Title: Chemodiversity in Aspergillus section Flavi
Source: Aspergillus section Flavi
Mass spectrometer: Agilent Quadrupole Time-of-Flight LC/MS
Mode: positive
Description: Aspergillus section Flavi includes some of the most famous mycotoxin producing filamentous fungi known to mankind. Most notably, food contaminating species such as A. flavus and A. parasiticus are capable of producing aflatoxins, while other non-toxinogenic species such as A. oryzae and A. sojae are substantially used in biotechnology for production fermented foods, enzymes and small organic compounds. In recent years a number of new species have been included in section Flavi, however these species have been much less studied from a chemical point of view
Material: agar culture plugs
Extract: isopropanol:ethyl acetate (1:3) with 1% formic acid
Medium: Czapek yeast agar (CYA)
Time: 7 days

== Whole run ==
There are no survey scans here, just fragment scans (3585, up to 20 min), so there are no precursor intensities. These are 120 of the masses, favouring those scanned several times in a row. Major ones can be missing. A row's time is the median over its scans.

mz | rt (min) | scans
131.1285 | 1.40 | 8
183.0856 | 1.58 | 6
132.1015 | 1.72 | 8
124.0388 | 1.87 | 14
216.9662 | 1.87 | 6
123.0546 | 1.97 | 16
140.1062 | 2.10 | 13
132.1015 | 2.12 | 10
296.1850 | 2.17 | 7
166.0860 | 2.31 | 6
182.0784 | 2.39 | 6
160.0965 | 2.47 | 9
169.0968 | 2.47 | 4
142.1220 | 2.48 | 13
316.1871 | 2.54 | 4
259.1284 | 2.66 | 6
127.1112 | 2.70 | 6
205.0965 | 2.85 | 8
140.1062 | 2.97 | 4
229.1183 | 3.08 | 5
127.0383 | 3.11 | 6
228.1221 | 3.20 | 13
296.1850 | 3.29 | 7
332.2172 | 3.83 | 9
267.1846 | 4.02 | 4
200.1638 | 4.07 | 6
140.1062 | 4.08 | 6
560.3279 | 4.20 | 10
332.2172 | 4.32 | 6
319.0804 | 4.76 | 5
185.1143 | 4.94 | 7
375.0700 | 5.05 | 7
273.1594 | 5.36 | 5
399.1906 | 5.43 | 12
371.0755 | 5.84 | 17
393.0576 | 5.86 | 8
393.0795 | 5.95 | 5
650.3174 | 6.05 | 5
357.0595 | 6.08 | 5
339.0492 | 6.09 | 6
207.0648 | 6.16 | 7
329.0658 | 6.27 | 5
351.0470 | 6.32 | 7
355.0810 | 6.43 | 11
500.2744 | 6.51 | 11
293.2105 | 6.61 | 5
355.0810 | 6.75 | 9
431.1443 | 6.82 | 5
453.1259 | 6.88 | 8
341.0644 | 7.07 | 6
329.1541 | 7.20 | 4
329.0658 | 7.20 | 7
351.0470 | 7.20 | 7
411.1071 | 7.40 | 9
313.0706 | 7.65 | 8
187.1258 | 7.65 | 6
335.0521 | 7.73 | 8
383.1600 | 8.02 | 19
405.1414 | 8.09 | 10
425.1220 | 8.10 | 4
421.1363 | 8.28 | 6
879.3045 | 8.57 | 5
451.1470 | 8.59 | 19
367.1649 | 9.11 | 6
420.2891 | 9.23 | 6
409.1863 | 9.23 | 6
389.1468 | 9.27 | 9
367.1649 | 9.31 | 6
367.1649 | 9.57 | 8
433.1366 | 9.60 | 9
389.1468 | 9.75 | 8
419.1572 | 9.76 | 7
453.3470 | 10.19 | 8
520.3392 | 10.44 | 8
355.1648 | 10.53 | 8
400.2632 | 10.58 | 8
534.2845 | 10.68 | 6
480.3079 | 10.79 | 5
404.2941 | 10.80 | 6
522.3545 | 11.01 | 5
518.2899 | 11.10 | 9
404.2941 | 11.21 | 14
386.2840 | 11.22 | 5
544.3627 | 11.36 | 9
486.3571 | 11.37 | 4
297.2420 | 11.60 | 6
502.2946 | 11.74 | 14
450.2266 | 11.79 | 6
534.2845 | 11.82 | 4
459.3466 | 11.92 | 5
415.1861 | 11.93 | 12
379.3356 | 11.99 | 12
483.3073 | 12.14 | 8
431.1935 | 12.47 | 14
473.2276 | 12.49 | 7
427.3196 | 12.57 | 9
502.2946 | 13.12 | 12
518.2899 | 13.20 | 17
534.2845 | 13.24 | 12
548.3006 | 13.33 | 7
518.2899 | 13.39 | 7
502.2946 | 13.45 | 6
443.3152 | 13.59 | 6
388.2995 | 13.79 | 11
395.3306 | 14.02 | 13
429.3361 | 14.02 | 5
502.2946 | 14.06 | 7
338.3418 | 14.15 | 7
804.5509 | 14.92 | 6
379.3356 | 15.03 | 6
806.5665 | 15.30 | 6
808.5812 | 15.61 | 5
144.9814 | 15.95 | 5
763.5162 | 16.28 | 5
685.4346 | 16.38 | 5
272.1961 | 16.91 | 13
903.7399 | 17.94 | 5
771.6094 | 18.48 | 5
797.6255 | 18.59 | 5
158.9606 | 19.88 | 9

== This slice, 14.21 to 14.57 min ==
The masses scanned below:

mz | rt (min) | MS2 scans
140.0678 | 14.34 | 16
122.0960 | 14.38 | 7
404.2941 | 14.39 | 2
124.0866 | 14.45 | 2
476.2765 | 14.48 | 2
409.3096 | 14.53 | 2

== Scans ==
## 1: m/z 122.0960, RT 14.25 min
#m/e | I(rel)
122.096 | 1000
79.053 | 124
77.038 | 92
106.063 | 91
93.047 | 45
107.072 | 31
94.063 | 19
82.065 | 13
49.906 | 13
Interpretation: C8H12N+; most likely C8H11N as [M+H]+. No structure assigned. (p = 0.96). Likely class: Pyridines and derivatives.
Peak formulas, by exact mass:
  77.038 = C6H5+ loss of C2H7N
  79.053 = C6H7+ loss of C2H5N
  82.065 = C5H8N+ loss of C3H4
  107.072 = C7H9N+•
  122.096 = precursor
Candidates for C8H11N [M+H]+, with the chance of each:
  2,4,6-Trimethylpyridine, Cc1cc(C)nc(C)c1 18%
  2,3,6-trimethylpyridine, Cc1ccc(C)c(C)n1 6%
  something else 76%

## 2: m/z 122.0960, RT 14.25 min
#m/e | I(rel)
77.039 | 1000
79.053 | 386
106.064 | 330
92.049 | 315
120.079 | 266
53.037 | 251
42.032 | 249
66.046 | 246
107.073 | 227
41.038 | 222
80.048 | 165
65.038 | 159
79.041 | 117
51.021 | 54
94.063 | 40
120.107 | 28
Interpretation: Ion formula C8H12N+; adduct and structure open. (p = 1.00). Likely class: Pyridines and derivatives.
Peak formulas, by exact mass:
  41.038 = C3H5+ loss of C5H7N
  65.038 = C5H5+ loss of C3H7N
  77.039 = C6H5+ loss of C2H7N
  79.053 = C6H7+ loss of C2H5N
  80.048 = C5H6N+ loss of C3H6
  92.049 = C6H6N+ loss of C2H6
  106.064 = C7H8N+ loss of CH4
  107.073 = C7H9N+•

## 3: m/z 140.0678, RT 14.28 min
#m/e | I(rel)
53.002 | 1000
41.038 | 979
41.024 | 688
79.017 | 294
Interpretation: Ion formula probably C5H11NNaO2+. This scan alone may not settle the call. (p = 0.82).
Peak formulas, by exact mass:
  41.038 = C3H5+ loss of C2H6NNaO2
  53.002 = C3HO+

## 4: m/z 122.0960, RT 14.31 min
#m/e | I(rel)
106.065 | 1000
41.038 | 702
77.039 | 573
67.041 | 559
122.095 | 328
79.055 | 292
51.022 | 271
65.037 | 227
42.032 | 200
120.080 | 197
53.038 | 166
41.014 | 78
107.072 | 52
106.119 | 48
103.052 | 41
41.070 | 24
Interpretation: Ion formula C8H12N+; adduct and structure open. (p = 1.00). Likely class: Pyridines and derivatives.
Peak formulas, by exact mass:
  41.038 = C3H5+ loss of C5H7N
  51.022 = C4H3+ loss of C4H9N
  53.038 = C4H5+ loss of C4H7N
  77.039 = C6H5+ loss of C2H7N
  79.055 = C6H7+ loss of C2H5N
  106.065 = C7H8N+ loss of CH4
  122.095 = precursor

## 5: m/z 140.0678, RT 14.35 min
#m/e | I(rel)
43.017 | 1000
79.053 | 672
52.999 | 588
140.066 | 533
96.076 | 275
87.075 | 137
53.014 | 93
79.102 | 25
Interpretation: Low-mass fragments fit 43.017 C2H3O+.

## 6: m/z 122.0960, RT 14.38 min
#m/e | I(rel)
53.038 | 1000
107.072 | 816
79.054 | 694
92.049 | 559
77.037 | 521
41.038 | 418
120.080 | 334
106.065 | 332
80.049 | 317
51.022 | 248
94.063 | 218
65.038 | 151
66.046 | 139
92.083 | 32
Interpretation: Ion formula C8H12N+; adduct and structure open. (p = 1.00). Likely class: Pyridines and derivatives.
Peak formulas, by exact mass:
  41.038 = C3H5+ loss of C5H7N
  51.022 = C4H3+ loss of C4H9N
  53.038 = C4H5+ loss of C4H7N
  65.038 = C5H5+ loss of C3H7N
  77.037 = C6H5+ loss of C2H7N
  79.054 = C6H7+ loss of C2H5N
  80.049 = C5H6N+ loss of C3H6
  92.049 = C6H6N+ loss of C2H6
  106.065 = C7H8N+ loss of CH4
  107.072 = C7H9N+•

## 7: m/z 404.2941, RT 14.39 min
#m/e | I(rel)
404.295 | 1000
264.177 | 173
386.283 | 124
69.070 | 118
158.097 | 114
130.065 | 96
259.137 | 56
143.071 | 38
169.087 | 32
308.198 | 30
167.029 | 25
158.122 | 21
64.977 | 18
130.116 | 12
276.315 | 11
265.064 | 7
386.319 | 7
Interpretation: Ion formula probably C28H38NO+. (p = 0.74).
Peak formulas, by exact mass:
  69.070 = C5H9+
  130.065 = C9H8N+
  158.097 = C11H12N+
  169.087 = C12H11N+•
  259.137 = C19H17N+•
  308.198 = C21H26NO+ loss of C7H12
  386.283 = C28H36N+ loss of H2O
  404.295 = precursor
Candidates for C28H37NO [M+H]+, with the chance of each:
  Dihydrotubingensin B, CC(C)C12CCC3(C)C(C)CCC(O)C3(CC1)C1=C2Cc2[nH]c3ccccc3c2C1 8%
  CC12CCC(O)CC1CCC1C2CCC2(C)C(c3ccc4cnccc4c3)CCC12 6%
  something else 86%

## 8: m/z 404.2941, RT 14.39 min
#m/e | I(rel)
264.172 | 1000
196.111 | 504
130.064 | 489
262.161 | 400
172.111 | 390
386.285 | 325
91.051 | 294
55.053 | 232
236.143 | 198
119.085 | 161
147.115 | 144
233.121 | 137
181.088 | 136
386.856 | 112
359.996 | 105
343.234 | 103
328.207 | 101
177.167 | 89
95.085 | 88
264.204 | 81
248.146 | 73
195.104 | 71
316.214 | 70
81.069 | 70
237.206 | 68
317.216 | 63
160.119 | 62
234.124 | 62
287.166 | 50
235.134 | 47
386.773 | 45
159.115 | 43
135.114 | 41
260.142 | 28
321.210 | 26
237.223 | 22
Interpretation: C28H38NO+; most likely C28H37NO as [M+H]+. No structure assigned. (p = 0.98).
Peak formulas, by exact mass:
  81.069 = C6H9+
  95.085 = C7H11+
  119.085 = C9H11+
  130.064 = C9H8N+
  172.111 = C12H14N+
  181.088 = C13H11N+•
  196.111 = C14H14N+
  233.121 = C17H15N+•
  236.143 = C17H18N+ loss of C11H20O
  264.172 = C19H22N+ loss of C9H16O
  386.285 = C28H36N+ loss of H2O
Candidates for C28H37NO [M+H]+, with the chance of each:
  CC1CCC2(C)C(C)CCC(O)C23CCC2=C(C4=CNC5=CC=C=C(C54)C2(C)C)C13 16%
  Dihydrotubingensin A, CC(C)=CCCC12C3=C(CCC1(C)C(C)CCC2O)Cc1[nH]c2ccccc2c1C3 5%
  something else 79%

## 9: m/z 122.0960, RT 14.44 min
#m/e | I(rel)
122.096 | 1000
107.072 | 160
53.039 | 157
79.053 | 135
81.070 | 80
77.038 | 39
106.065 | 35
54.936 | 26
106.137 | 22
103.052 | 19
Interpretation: Ion formula C8H12N+; adduct and structure open. (p = 1.00). Likely class: Pyridines and derivatives.
Peak formulas, by exact mass:
  53.039 = C4H5+ loss of C4H7N
  77.038 = C6H5+ loss of C2H7N
  79.053 = C6H7+ loss of C2H5N
  81.070 = C6H9+ loss of C2H3N
  106.065 = C7H8N+ loss of CH4
  107.072 = C7H9N+•
  122.096 = precursor

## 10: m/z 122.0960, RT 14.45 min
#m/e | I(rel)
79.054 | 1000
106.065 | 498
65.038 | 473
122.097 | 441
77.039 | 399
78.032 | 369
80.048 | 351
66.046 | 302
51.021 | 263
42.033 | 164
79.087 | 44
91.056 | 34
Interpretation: C8H12N+; most likely C8H11N as [M+H]+. No structure assigned. (p = 0.95). Likely class: Pyridines and derivatives.
Peak formulas, by exact mass:
  42.033 = C2H4N+ loss of C6H8
  65.038 = C5H5+ loss of C3H7N
  77.039 = C6H5+ loss of C2H7N
  79.054 = C6H7+ loss of C2H5N
  80.048 = C5H6N+ loss of C3H6
  106.065 = C7H8N+ loss of CH4
  122.097 = precursor
Candidates for C8H11N [M+H]+, with the chance of each:
  2,4,6-Trimethylpyridine, Cc1cc(C)nc(C)c1 28%
  2,3,6-trimethylpyridine, Cc1ccc(C)c(C)n1 6%
  2,3,5-Trimethylpyridine, Cc1cnc(C)c(C)c1 4%
  something else 62%

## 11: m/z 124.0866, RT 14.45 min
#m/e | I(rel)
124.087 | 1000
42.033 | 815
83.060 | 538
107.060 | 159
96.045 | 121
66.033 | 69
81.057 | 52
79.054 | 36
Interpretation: Ion formula C6H10N3+; adduct and structure open. (p = 1.00).
Peak formulas, by exact mass:
  42.033 = C2H4N+ loss of C4H6N2
  66.033 = C4H4N+ loss of C2H6N2
  83.060 = C4H7N2+ loss of C2H3N
  107.060 = C6H7N2+ loss of NH3
  124.087 = precursor

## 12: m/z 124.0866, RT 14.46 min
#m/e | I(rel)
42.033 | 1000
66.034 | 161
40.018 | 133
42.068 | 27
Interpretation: C6H10N3+; most likely C6H9N3 as [M+H]+. No structure assigned. (p = 0.93).
Peak formulas, by exact mass:
  40.018 = C2H2N+ loss of C4H8N2
  42.033 = C2H4N+ loss of C4H6N2
  66.034 = C4H4N+ loss of C2H6N2
Candidates for C6H9N3 [M+H]+, with the chance of each:
  2-amino-4,6-dimethylpyrimidine, Cc1cc(C)nc(N)n1 34%
  2,5-dimethylpyrimidin-4-amine, Cc1ncc(C)c(N)n1 7%
  something else 59%

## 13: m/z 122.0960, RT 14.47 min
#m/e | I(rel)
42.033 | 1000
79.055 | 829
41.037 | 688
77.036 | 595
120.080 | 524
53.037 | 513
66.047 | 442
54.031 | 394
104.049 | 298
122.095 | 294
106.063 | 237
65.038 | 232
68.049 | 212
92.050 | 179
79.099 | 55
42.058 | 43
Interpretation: Ion formula C8H12N+; adduct and structure open. (p = 1.00).
Peak formulas, by exact mass:
  41.037 = C3H5+ loss of C5H7N
  42.033 = C2H4N+ loss of C6H8
  65.038 = C5H5+ loss of C3H7N
  68.049 = C4H6N+ loss of C4H6
  79.055 = C6H7+ loss of C2H5N
  92.050 = C6H6N+ loss of C2H6
  122.095 = precursor

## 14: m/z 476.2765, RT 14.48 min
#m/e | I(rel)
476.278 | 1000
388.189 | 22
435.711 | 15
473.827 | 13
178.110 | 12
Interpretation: Ion formula probably C28H39NNaO4+.

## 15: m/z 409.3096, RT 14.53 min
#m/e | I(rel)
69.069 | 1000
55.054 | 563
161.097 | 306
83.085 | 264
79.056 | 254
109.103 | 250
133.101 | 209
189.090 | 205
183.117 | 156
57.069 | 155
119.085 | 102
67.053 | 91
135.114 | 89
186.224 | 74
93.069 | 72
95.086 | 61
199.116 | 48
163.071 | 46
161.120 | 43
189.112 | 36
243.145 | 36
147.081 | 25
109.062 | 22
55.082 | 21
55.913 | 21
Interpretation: Ion formula probably C28H41O2+. (p = 0.58).
Peak formulas, by exact mass:
  55.054 = C4H7+
  57.069 = C4H9+
  69.069 = C5H9+
  83.085 = C6H11+
  93.069 = C7H9+
  95.086 = C7H11+
  119.085 = C9H11+
  133.101 = C10H13+
  161.097 = C11H13O+
  183.117 = C14H15+
  189.090 = C12H13O2+

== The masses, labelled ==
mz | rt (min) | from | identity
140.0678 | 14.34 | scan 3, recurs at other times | tentatively C5H11NNaO2+ (perhaps background, or a peak's tail)
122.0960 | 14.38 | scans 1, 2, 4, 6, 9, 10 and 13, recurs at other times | probably C8H11N [M+H]+ (perhaps background, or a peak's tail)
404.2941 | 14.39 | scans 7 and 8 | probably C28H37NO [M+H]+
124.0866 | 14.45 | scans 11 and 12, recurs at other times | probably C6H9N3 [M+H]+ (perhaps background, or a peak's tail)
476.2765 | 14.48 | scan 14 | tentatively C28H39NNaO4+
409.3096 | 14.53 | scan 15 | tentatively C28H41O2+